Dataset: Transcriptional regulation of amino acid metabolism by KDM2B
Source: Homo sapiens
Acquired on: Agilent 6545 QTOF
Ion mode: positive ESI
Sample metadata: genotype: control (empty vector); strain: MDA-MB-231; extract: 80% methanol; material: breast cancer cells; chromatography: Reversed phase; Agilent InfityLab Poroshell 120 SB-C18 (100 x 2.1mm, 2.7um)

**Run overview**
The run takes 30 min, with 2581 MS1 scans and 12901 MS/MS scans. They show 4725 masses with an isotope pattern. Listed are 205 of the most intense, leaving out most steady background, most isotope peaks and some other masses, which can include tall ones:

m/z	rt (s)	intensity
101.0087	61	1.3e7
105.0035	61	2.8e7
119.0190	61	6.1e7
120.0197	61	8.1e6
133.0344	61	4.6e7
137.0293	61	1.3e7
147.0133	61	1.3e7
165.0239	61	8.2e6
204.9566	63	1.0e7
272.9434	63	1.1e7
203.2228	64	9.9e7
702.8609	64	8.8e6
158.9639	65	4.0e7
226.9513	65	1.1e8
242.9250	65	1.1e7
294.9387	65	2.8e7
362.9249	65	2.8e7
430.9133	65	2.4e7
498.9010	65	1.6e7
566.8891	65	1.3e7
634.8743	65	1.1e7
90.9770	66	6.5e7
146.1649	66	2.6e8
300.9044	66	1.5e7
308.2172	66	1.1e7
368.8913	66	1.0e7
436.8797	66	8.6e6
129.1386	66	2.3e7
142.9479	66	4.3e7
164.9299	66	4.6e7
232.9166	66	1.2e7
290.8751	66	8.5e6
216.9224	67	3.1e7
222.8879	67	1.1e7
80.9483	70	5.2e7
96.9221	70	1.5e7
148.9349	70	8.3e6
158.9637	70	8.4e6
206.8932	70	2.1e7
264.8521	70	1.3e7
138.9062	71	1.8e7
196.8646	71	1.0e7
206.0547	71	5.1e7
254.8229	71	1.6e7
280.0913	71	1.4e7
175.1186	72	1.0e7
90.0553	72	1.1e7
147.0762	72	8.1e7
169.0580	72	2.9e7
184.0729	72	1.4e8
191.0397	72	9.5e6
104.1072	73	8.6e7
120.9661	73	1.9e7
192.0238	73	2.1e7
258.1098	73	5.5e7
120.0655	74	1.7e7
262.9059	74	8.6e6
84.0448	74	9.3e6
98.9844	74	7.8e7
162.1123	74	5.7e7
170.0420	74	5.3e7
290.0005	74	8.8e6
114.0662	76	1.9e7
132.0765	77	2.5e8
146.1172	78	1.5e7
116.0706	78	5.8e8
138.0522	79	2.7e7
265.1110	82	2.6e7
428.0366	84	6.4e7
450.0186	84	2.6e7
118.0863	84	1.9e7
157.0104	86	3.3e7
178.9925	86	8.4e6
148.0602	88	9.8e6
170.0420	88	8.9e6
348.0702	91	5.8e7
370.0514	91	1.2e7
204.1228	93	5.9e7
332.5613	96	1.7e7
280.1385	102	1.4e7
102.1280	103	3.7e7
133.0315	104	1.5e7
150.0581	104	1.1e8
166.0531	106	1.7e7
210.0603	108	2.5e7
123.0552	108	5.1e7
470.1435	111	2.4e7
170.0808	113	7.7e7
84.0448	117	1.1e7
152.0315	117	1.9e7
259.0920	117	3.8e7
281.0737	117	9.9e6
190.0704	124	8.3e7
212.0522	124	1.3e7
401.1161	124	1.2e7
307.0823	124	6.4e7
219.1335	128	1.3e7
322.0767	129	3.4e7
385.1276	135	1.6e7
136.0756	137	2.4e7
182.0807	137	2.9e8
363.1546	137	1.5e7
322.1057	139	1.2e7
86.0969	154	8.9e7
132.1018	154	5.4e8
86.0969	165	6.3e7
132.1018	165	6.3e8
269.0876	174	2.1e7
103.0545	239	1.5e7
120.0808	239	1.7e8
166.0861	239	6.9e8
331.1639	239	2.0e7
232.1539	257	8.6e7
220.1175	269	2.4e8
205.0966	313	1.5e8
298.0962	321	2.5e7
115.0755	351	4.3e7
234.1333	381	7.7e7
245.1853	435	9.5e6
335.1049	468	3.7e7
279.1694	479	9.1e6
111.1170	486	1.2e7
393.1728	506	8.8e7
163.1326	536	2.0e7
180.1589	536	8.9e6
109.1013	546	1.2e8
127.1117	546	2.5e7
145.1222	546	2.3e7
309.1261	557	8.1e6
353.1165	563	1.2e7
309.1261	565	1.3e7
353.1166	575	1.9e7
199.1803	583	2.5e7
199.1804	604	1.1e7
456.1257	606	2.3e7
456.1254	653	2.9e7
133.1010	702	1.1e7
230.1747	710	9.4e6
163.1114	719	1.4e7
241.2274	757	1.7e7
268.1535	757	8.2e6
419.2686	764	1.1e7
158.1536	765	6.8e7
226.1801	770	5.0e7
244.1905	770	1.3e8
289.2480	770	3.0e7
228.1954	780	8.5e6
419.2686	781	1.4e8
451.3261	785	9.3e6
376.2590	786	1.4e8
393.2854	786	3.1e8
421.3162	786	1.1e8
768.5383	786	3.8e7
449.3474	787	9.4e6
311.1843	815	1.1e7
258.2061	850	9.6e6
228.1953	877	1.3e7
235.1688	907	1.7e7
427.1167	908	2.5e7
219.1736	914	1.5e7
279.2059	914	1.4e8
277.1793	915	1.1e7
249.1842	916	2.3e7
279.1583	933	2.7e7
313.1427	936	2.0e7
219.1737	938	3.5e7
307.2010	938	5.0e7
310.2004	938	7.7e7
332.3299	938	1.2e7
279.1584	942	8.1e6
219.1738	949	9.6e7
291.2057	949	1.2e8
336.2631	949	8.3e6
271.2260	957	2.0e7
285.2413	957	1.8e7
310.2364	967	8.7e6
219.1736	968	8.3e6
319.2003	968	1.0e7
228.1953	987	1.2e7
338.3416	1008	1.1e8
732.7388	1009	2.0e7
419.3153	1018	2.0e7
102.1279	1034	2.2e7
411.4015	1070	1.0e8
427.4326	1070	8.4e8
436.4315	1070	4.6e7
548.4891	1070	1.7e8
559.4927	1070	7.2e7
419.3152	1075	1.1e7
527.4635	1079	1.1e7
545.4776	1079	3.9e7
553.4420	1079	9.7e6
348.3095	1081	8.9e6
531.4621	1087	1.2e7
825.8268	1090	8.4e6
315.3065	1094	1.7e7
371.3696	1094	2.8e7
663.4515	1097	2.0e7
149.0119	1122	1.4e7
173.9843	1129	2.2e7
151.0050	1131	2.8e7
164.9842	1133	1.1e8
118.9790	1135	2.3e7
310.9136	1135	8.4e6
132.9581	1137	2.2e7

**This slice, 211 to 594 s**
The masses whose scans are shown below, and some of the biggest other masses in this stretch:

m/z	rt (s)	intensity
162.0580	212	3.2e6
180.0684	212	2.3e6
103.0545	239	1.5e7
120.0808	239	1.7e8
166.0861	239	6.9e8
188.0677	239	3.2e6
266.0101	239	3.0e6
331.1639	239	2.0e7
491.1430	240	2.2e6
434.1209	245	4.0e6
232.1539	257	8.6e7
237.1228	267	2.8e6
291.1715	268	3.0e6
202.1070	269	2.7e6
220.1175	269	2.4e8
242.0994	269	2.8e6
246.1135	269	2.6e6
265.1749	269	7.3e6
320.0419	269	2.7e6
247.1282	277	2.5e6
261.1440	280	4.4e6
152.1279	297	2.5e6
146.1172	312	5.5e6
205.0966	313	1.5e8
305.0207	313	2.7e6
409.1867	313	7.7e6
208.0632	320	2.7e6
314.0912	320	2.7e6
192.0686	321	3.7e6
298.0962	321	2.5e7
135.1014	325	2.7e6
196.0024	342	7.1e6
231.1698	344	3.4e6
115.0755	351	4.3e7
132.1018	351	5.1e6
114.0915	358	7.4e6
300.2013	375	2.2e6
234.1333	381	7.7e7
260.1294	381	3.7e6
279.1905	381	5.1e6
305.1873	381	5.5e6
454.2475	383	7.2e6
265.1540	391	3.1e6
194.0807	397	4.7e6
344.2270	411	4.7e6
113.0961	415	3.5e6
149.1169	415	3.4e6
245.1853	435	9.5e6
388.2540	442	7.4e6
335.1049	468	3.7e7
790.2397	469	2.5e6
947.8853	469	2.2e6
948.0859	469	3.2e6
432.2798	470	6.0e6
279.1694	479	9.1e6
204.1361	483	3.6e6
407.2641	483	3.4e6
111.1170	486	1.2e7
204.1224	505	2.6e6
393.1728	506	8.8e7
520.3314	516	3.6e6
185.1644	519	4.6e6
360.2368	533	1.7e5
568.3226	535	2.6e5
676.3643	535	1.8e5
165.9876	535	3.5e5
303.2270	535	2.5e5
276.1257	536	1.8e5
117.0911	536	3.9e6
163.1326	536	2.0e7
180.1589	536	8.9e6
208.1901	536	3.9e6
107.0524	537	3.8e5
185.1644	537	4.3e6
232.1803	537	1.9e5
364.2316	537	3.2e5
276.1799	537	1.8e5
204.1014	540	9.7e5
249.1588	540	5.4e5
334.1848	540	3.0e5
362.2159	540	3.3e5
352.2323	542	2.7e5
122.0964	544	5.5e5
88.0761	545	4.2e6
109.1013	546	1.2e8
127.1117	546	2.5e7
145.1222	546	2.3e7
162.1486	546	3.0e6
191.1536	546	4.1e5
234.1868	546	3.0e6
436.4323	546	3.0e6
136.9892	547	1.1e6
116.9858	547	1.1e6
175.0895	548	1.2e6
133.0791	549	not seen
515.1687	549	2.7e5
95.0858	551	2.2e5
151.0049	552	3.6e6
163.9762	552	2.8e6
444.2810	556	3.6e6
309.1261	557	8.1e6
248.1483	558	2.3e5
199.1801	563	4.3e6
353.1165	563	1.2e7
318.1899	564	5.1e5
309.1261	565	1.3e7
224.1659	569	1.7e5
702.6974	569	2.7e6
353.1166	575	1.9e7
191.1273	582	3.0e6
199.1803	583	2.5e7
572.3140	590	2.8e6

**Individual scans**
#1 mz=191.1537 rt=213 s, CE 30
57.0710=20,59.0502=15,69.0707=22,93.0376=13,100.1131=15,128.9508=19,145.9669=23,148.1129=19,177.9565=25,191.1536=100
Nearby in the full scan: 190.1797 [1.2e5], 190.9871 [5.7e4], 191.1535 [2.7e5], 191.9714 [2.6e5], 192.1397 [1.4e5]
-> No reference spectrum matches. Formula: undetermined. Small ions: 148.1129 C10H14N+, 69.0707 C5H9+.

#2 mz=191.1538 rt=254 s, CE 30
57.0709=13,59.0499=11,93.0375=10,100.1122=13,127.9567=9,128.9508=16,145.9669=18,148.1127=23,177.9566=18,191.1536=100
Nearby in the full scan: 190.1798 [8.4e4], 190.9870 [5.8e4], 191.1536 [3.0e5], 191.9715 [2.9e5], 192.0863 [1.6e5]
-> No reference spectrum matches. Formula: undetermined. Small ions: 148.1127 C10H14N+, 100.1122 C6H14N+.

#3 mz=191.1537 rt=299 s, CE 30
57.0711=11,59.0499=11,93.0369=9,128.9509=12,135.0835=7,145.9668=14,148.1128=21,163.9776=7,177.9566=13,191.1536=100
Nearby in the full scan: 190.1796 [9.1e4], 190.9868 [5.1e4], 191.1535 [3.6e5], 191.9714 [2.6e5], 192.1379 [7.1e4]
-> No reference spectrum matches. Formula: undetermined. Small ions: 148.1128 C10H14N+.

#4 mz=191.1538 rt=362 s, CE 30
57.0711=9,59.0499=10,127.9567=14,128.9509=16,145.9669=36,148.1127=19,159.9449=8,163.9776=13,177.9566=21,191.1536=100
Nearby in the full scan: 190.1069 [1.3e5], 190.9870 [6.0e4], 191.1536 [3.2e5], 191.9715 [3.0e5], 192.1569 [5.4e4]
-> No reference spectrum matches. Formula: undetermined. Small ions: 148.1127 C10H14N+.

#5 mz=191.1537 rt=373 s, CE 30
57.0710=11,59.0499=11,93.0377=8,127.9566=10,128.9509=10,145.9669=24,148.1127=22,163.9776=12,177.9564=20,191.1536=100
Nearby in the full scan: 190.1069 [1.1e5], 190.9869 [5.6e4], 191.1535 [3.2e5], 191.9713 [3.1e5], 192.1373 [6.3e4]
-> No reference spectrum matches. Formula: undetermined. Small ions: 148.1127 C10H14N+.

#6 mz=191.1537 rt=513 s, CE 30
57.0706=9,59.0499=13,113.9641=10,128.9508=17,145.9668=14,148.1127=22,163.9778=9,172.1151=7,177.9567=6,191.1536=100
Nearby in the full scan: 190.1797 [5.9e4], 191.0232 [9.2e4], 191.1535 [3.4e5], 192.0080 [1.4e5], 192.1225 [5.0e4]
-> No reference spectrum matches. Formula: undetermined. Small ions: 148.1127 C10H14N+, 57.0706 C4H9+.

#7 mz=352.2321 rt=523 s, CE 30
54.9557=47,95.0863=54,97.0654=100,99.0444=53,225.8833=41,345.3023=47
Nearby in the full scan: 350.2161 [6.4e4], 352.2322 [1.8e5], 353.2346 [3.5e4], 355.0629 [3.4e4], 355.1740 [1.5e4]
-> Tentative composition C16H34NO7+.
Ranked candidates for C16H30O7 [M+NH4]+: p-Menthane-7,8-diol 8-glucoside, CC(C)(OC1OC(CO)C(O)C(O)C1O)C1CCC(CO)CC1, p=0.12; none of these, p=0.88
Assigned peaks: 99.0444 C5H7O2+; 97.0654 C6H9O+; 95.0863 C7H11+

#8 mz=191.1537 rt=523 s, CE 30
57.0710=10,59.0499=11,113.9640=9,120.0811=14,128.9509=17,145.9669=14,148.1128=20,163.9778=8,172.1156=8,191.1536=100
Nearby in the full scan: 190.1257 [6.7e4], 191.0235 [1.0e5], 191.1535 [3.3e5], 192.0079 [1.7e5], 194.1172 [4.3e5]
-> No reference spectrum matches. Formula: undetermined. Small ions: 148.1128 C10H14N+, 120.0811 C8H10N+. Often a marker: 120.0811 (phenylalanine immonium); isomers are possible.

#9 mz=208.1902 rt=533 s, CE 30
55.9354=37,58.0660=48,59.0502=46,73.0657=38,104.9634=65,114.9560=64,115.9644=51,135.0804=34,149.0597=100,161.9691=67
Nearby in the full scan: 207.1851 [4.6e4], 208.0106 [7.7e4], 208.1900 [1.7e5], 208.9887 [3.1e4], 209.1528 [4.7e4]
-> Tentative composition C10H26NO3+. Another ion of the same compound would help confirm this. Some main peaks are unassigned, so the spectrum may be mixed.

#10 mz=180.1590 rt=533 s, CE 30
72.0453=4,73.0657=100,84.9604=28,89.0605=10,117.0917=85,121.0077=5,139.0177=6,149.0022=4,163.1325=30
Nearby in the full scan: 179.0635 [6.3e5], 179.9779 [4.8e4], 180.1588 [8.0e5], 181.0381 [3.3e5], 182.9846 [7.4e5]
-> Tentatively Diethylene glycol diethyl ether, CCOCCOCCOCC (C8H18O3, [M+NH4]+). Likely class: Organooxygen compounds. Another ion of the same compound would help confirm this.
Assigned peaks: 117.0917 C6H13O2+; 89.0605 C4H9O2+; 73.0657 C4H9O+

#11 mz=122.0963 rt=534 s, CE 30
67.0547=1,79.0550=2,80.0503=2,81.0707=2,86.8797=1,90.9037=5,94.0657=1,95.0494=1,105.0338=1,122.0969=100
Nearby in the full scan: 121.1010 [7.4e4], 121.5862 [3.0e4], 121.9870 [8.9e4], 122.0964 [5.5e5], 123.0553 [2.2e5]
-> Ion formula C8H12N+; adduct and structure open.
Assigned peaks: 122.0969 precursor; 94.0657 C6H8N+ (loss of C2H4); 81.0707 C6H9+ (loss of C2H3N); 80.0503 C5H6N+ (loss of C3H6); 79.0550 C6H7+ (loss of C2H5N); 67.0547 C5H7+ (loss of C3H5N)

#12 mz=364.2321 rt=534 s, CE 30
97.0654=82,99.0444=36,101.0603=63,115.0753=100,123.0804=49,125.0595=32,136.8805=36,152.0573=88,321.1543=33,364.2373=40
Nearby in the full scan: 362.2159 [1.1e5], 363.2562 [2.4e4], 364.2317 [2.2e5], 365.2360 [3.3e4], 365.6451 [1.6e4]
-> Tentative composition C17H34NO7+. Another ion of the same compound would help confirm this.
Assigned peaks: 364.2373 precursor; 125.0595 C7H9O2+; 123.0804 C8H11O+; 115.0753 C6H11O2+; 101.0603 C5H9O2+; 99.0444 C5H7O2+; 97.0654 C6H9O+

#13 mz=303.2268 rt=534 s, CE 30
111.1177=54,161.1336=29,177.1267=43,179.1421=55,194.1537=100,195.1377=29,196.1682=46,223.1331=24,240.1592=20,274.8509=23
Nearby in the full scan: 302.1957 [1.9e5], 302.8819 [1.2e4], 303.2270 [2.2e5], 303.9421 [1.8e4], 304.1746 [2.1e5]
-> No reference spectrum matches. Formula: undetermined. Small ions: 111.1177 C8H15+.

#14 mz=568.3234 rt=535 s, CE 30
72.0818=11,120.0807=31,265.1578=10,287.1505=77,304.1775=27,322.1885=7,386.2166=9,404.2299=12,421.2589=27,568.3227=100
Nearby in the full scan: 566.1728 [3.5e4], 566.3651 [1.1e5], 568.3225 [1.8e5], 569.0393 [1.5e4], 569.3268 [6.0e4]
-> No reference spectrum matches. Formula: undetermined. Small ions: 120.0807 C8H10N+. Often a marker: 120.0807 (phenylalanine immonium); isomers are possible.

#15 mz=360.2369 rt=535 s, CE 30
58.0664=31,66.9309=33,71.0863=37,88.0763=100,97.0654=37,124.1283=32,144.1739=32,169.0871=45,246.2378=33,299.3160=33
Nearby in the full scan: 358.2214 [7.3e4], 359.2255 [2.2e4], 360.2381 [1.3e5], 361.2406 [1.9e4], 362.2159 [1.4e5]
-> Tentative composition C18H34NO6+. This scan alone may not settle the call.

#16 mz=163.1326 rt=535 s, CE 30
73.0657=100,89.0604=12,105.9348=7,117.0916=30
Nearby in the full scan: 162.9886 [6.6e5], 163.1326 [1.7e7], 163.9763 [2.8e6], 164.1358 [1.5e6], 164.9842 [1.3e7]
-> Appears at about the same time as scan 10, and together they fit one molecule, C8H18O3, as [M+NH4]+ there and [M+H]+ here. [M+H]+ of C8H18O3, probably Diethylene glycol diethyl ether, CCOCCOCCOCC. Likely class: Organooxygen compounds.
Ranked candidates for C8H18O3 [M+H]+: Diethylene glycol diethyl ether, CCOCCOCCOCC, p=0.75; 3,3-diethoxybutan-2-ol, CCOC(C)(OCC)C(C)O, p=0.03; none of these, p=0.22
Assigned peaks: 117.0916 C6H13O2+ (loss of C2H6O); 89.0604 C4H9O2+ (*OCCOCC); 73.0657 C4H9O+ (*CCOCC)

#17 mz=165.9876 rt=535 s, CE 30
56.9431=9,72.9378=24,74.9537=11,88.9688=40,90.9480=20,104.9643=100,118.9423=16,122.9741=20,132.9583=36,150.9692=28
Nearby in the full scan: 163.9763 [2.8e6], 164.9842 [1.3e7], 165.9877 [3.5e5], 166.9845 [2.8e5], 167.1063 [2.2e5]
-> Likely inorganic or metal-containing ion.

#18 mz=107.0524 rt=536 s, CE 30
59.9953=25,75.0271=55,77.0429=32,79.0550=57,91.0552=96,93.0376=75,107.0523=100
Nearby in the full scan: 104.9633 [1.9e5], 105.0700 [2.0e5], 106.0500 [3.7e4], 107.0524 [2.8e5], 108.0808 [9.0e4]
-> Likely formula C4H10OS ([M+H]+, ion C4H11OS+).

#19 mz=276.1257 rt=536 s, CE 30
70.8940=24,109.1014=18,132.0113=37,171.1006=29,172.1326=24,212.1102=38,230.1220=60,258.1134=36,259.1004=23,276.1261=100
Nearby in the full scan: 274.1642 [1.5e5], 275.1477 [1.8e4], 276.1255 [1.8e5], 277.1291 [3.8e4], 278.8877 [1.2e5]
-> Tentatively 2-(7-carboxyheptyl)-1,3-thiazolidine-4-carboxylic acid, O=C(O)CCCCCCCC1NC(C(=O)O)CS1 (C12H21NO4S, [M+H]+). Likely class: Carboxylic acids and derivatives. This scan alone may not settle the call.
Ranked candidates for C12H21NO4S [M+H]+: 2-(7-carboxyheptyl)-1,3-thiazolidine-4-carboxylic acid, O=C(O)CCCCCCCC1NC(C(=O)O)CS1, p=0.62; none of these, p=0.38
Assigned peaks: 276.1261 precursor; 259.1004 C12H19O4S+ (loss of NH3); 230.1220 C11H20NO2S+ (loss of CH2O2); 212.1102 C11H18NOS+ (loss of CH2O2 + H2O); 132.0113 C4H6NO2S+; 109.1014 C8H13+

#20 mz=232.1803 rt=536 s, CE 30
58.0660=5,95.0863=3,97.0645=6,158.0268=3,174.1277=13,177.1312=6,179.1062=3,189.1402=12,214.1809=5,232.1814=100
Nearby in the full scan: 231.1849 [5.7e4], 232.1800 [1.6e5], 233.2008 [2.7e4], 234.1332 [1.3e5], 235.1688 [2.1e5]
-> Tentative composition C14H22N3+. This spectrum alone may not be enough to confirm it.
Assigned peaks: 232.1814 precursor; 189.1402 C12H17N2+ (loss of C2H5N); 174.1277 C12H16N+ (loss of C2H6N2); 95.0863 C7H11+; 58.0660 C3H8N+

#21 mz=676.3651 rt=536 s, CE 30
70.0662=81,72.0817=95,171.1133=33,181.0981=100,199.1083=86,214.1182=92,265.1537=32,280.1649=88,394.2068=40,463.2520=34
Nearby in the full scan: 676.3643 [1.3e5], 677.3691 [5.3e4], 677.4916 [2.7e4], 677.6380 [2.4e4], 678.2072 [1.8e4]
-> Tentative composition C32H50N7O9+. This spectrum alone may not be enough to confirm it.
Assigned peaks: 463.2520 C18H35N6O8+; 394.2068 C13H28N7O7+; 214.1182 C7H14N6O2+•; 199.1083 C9H15N2O3+; 181.0981 C9H13N2O2+; 171.1133 C8H15N2O2+; 72.0817 C4H10N+; 70.0662 C4H8N+

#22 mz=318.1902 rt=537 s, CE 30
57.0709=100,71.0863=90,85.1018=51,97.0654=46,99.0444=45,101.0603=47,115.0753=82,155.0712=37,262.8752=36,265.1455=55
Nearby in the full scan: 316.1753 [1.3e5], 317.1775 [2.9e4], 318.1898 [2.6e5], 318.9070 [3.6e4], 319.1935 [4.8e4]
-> Tentative composition C15H28NO6+.
Assigned peaks: 155.0712 C8H11O3+; 115.0753 C6H11O2+; 101.0603 C5H9O2+; 99.0444 C5H7O2+; 97.0654 C6H9O+; 85.1018 C6H13+; 71.0863 C5H11+; 57.0709 C4H9+

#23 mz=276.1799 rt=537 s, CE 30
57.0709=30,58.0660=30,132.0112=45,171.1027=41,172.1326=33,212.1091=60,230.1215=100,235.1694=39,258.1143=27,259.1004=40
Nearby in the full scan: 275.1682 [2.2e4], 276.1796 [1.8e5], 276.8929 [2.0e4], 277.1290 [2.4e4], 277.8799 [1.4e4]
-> Ion formula C13H26NO5+; adduct and structure open. This scan alone may not settle the call.

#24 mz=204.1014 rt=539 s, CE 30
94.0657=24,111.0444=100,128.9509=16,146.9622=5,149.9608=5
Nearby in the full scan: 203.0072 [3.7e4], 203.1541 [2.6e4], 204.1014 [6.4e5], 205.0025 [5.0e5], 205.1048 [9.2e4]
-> Tentative composition C12H14NO2+. This spectrum alone may not be enough to confirm it.
Ranked candidates for C12H13NO2 [M+H]+: [5-(anilinomethyl)furan-2-yl]methanol, OCc1ccc(CNc2ccccc2)o1, p=0.13; none of these, p=0.87
Assigned peaks: 111.0444 C6H7O2+ (loss of C6H7N); 94.0657 C6H8N+

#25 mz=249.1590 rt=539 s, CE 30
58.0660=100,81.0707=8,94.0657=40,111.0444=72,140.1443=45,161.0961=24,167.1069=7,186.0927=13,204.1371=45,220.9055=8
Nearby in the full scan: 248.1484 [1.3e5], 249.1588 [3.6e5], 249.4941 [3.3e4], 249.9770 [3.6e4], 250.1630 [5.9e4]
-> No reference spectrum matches. Formula: undetermined. Small ions: 140.1443 C9H18N+, 111.0444 C6H7O2+, 94.0657 C6H8N+, 81.0707 C6H9+.

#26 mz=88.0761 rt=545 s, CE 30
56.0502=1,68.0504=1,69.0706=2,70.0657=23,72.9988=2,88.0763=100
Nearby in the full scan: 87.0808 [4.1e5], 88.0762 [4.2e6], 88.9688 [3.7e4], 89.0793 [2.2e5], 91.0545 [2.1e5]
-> Ion formula C4H10NO+; adduct and structure open.
Ranked candidates: Diethanolamine, OCCNCCO as [M+H-H2O]+, p=0.28; 1,2-dimethylaziridin-2-ol, CN1CC1(C)O as [M+H]+, p=0.05; 2-(1-Aziridinyl)ethanol, OCCN1CC1 as [M+H]+, p=0.04; none of these, p=0.63
Assigned peaks: 88.0763 precursor; 70.0657 C4H8N+ (loss of H2O)

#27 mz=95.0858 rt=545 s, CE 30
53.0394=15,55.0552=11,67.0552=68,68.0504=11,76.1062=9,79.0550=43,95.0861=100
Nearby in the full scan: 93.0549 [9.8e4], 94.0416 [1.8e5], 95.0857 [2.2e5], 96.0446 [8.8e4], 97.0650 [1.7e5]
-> Tentative composition C7H11+.
Assigned peaks: 95.0861 precursor; 79.0550 C6H7+ (loss of CH4); 67.0552 C5H7+ (loss of C2H4); 55.0552 C4H7+ (loss of C3H4); 53.0394 C4H5+ (loss of C3H6)

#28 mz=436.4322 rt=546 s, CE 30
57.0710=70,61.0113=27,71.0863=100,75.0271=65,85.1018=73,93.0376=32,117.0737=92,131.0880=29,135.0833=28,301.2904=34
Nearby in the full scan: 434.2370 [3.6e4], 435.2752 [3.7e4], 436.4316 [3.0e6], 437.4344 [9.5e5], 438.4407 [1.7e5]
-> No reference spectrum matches. Formula: undetermined. Small ions: 85.1018 C6H13+, 71.0863 C5H11+.

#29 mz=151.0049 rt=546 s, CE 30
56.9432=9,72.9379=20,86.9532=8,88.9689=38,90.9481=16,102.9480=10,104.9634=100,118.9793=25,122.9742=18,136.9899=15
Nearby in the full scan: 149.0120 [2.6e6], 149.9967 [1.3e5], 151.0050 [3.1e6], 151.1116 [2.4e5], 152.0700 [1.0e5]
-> Likely inorganic or metal-containing ion.

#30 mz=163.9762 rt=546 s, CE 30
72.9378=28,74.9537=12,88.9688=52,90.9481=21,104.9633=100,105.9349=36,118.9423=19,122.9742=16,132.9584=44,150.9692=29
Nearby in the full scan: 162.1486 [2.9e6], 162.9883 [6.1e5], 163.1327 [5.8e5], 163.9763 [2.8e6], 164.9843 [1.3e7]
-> Likely inorganic or metal-containing ion.

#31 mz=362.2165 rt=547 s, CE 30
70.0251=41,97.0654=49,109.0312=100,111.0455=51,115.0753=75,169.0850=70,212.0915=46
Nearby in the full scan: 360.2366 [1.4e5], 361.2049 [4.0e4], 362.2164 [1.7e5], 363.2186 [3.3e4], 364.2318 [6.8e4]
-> Tentative composition C17H32NO7+. This scan alone may not settle the call.

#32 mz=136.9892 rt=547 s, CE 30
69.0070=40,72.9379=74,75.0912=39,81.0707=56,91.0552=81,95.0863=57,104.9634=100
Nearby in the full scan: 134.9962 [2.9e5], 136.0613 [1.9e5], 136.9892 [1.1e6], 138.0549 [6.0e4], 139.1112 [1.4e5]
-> Probably not a sample metabolite as such: iron adduct ion, FeC2H9O3+.

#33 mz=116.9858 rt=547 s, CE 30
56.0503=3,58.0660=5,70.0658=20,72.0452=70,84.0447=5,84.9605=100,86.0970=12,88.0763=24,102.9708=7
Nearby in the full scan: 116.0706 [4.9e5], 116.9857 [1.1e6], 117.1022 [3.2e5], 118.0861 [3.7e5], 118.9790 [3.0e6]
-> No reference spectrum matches. Formula: undetermined. Losses from the precursor: CH4O to 84.9605.

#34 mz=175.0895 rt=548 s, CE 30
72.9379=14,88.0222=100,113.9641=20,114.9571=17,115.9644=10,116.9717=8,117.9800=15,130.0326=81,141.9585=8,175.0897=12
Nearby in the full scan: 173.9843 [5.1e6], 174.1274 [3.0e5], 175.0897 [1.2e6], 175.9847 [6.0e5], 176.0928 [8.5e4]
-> Tentatively N,N-dimethylmorpholine-4-carbothioamide, CN(C)C(=S)N1CCOCC1 (C7H14N2OS, [M+H]+).
Ranked candidates for C7H14N2OS [M+H]+: N,N-dimethylmorpholine-4-carbothioamide, CN(C)C(=S)N1CCOCC1, p=0.54; none of these, p=0.46
Assigned peaks: 175.0897 precursor; 130.0326 C5H8NOS+ (loss of C2H7N); 88.0222 C3H6NS+ (loss of C4H9NO)

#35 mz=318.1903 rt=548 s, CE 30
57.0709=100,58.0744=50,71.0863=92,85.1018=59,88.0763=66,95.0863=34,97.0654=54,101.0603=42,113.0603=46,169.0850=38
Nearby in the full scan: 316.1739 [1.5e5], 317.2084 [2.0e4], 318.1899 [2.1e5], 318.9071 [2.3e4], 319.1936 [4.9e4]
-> Ion formula C15H28NO6+; adduct and structure open. This scan alone may not settle the call.
Assigned peaks: 113.0603 C6H9O2+; 101.0603 C5H9O2+; 97.0654 C6H9O+; 95.0863 C7H11+; 85.1018 C6H13+; 71.0863 C5H11+; 57.0709 C4H9+

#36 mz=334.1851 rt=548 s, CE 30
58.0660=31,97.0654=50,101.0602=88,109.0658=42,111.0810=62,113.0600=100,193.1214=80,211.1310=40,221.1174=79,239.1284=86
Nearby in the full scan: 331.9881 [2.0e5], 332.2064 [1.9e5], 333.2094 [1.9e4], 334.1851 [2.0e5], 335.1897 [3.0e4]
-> Tentative composition C15H28NO7+.
Assigned peaks: 239.1284 C13H19O4+; 221.1174 C13H17O3+; 113.0600 C6H9O2+; 111.0810 C7H11O+; 109.0658 C7H9O+; 101.0602 C5H9O2+; 97.0654 C6H9O+; 58.0660 C3H8N+

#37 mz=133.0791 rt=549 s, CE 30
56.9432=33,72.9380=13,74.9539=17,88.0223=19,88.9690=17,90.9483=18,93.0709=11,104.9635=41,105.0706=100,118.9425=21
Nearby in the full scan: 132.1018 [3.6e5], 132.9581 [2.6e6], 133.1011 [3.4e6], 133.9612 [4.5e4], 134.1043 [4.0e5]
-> Tentative composition C5H13N2S+. Some main peaks are unassigned, so the spectrum may be mixed.

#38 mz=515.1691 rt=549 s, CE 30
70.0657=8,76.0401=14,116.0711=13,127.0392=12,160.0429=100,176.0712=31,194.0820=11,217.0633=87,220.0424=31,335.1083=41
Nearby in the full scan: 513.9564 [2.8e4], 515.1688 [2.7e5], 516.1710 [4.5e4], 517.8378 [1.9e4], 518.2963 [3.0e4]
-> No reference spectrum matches. Formula: undetermined. Losses from the precursor: C6H12O6 to 335.1083. Small ions: 127.0392 C6H7O3+, 116.0711 C5H10NO2+, 76.0401 C2H6NO2+, 70.0657 C4H8N+.

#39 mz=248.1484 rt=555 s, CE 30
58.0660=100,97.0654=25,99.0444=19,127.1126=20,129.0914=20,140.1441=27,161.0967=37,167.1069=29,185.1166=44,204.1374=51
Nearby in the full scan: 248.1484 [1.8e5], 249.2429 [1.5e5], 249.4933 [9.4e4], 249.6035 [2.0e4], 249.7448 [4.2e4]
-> Tentative composition C11H22NO5+. This spectrum alone may not be enough to confirm it.
Assigned peaks: 167.1069 C10H15O2+; 129.0914 C7H13O2+; 127.1126 C8H15O+; 99.0444 C5H7O2+; 97.0654 C6H9O+

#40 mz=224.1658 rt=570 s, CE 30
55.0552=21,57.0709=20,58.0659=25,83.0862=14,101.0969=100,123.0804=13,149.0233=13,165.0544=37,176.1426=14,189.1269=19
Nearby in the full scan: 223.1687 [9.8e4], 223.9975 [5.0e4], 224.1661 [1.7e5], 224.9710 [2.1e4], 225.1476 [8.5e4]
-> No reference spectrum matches. Formula: undetermined. Small ions: 101.0969 C6H13O+, 83.0862 C6H11+, 58.0659 C3H8N+.

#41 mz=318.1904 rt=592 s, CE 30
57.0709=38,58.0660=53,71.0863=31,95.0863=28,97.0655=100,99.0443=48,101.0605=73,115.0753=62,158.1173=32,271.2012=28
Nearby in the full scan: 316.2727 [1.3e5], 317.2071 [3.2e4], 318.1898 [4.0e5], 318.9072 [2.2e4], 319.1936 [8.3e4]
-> Ion formula C15H28NO6+; adduct and structure open.
Assigned peaks: 158.1173 C8H16NO2+; 115.0753 C6H11O2+; 101.0605 C5H9O2+; 99.0443 C5H7O2+; 97.0655 C6H9O+; 95.0863 C7H11+; 71.0863 C5H11+; 57.0709 C4H9+

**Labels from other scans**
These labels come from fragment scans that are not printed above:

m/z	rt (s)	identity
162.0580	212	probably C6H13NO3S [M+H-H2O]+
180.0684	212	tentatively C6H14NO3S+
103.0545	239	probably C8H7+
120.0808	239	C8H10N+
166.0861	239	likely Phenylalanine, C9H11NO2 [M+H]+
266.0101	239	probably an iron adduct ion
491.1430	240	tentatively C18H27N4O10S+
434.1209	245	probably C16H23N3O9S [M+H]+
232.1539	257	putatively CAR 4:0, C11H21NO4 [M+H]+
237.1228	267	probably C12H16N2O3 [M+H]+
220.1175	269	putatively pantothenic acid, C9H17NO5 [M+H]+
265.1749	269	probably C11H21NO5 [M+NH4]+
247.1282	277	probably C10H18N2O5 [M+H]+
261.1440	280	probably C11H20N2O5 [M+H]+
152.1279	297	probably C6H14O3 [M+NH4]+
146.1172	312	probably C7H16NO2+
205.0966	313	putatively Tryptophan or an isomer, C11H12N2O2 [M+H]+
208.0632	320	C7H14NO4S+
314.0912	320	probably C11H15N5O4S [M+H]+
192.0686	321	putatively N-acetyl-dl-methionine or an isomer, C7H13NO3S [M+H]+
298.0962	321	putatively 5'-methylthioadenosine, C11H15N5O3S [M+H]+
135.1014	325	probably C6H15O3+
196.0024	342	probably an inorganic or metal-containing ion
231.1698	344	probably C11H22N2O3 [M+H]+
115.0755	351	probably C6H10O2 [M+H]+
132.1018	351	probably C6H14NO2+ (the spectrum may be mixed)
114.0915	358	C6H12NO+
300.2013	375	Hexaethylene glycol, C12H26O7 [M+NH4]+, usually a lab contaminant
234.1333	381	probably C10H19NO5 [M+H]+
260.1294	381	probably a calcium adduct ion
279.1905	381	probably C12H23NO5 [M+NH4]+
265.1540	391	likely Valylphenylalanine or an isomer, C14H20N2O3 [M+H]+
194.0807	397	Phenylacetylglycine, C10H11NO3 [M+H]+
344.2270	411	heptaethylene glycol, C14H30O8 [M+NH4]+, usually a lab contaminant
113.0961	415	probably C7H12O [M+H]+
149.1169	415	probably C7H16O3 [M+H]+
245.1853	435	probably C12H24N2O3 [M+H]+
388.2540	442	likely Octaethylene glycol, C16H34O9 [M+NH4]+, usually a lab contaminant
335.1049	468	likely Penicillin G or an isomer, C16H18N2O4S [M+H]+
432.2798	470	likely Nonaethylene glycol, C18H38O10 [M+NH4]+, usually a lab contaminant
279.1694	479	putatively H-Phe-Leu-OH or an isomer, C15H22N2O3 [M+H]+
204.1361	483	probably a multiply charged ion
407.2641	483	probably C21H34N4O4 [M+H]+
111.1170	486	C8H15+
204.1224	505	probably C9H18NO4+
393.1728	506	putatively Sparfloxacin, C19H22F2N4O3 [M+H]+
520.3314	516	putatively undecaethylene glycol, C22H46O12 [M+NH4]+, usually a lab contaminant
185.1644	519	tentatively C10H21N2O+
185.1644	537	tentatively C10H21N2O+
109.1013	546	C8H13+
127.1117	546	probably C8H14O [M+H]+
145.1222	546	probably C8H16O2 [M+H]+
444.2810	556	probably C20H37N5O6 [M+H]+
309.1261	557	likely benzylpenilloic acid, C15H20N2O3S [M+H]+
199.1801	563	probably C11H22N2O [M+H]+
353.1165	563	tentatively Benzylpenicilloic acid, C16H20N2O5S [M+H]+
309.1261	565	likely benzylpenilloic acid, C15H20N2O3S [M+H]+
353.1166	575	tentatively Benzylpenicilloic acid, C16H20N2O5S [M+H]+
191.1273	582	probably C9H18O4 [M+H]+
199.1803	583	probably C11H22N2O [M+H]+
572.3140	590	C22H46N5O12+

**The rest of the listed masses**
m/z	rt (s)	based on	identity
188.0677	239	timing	probably [M+Na]+ of the molecule that gives 166.0861 (likely Phenylalanine)
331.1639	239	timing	probably [2M+H]+ of the molecule that gives 166.0861 (likely Phenylalanine)
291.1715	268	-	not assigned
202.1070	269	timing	probably [M+H-H2O]+ of the molecule that gives 220.1175 (putatively pantothenic acid)
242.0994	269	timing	probably [M+Na]+ of the molecule that gives 220.1175 (putatively pantothenic acid)
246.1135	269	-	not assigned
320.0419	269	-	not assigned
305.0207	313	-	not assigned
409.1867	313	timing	probably [2M+H]+ of the molecule that gives 205.0966 (putatively Tryptophan or an isomer)
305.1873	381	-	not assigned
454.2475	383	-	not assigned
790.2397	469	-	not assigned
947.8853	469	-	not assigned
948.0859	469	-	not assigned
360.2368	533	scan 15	tentatively C18H34NO6+
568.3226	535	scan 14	not assigned
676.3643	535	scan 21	tentatively C32H50N7O9+
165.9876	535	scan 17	probably an inorganic or metal-containing ion
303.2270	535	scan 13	not assigned
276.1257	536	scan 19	tentatively 2-(7-carboxyheptyl)-1,3-thiazolidine-4-carboxylic acid, C12H21NO4S [M+H]+
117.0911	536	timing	probably an in-source fragment of the molecule that gives 163.1326 (likely Diethylene glycol diethyl ether), usually a lab contaminant
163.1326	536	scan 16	likely Diethylene glycol diethyl ether, C8H18O3 [M+H]+, usually a lab contaminant
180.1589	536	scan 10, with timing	probably [M+NH4]+ of the molecule that gives 163.1326 (likely Diethylene glycol diethyl ether), usually a lab contaminant
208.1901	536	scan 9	tentatively C10H26NO3+ (the spectrum may be mixed)
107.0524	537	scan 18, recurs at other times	probably C4H10OS [M+H]+ (perhaps background, or a peak's tail)
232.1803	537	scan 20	tentatively C14H22N3+
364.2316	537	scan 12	tentatively C17H34NO7+
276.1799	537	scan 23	probably C13H26NO5+
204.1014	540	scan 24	tentatively C12H14NO2+
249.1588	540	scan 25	not assigned
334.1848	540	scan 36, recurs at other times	tentatively C15H28NO7+ (perhaps background, or a peak's tail)
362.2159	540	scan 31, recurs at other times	tentatively C17H32NO7+ (perhaps background, or a peak's tail)
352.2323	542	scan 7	tentatively C16H34NO7+
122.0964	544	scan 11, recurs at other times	C8H12N+ (perhaps background, or a peak's tail)
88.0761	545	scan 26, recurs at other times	C4H10NO+ (perhaps background, or a peak's tail)
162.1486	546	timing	probably [M+NH4]+ of the molecule that gives 145.1222 (C8H16O2)
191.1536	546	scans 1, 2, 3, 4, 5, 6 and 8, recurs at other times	not assigned (perhaps background, or a peak's tail)
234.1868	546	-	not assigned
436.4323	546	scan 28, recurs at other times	not assigned (perhaps background, or a peak's tail)
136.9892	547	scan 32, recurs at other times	probably an iron adduct ion (perhaps background, or a peak's tail)
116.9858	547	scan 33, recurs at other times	not assigned (perhaps background, or a peak's tail)
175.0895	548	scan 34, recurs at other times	tentatively N,N-dimethylmorpholine-4-carbothioamide, C7H14N2OS [M+H]+ (perhaps background, or a peak's tail)
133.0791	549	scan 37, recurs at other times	tentatively C5H13N2S+ (the spectrum may be mixed) (not in the survey scan, so doubtful) (perhaps background, or a peak's tail)
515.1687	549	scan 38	not assigned
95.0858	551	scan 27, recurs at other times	tentatively C7H11+ (perhaps background, or a peak's tail)
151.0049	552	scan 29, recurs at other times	probably an inorganic or metal-containing ion (perhaps background, or a peak's tail)
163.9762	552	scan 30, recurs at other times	probably an inorganic or metal-containing ion (perhaps background, or a peak's tail)
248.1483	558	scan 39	tentatively C11H22NO5+
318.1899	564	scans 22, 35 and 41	tentatively C15H28NO6+
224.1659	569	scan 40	not assigned
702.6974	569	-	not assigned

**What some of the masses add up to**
- At 239 s, 3 masses probably come from one molecule, likely Phenylalanine (C9H11NO2): 166.0861 [M+H]+, 188.0677 [M+Na]+ and 331.1639 [2M+H]+.
- At 269 s, 3 masses probably come from one molecule, putatively pantothenic acid (C9H17NO5): 220.1175 [M+H]+, 242.0994 [M+Na]+ and 202.1070 [M+H-H2O]+.
- At 313 s, 2 masses probably come from one molecule, putatively Tryptophan or an isomer (C11H12N2O2): 205.0966 [M+H]+ and 409.1867 [2M+H]+.
- At 536 s, 3 masses probably come from one molecule, likely Diethylene glycol diethyl ether (C8H18O3), usually a lab contaminant: 163.1326 [M+H]+, 180.1589 [M+NH4]+ and 117.0911 fragment.
- At 546 s, 2 masses probably come from one molecule, C8H16O2: 145.1222 [M+H]+ and 162.1486 [M+NH4]+.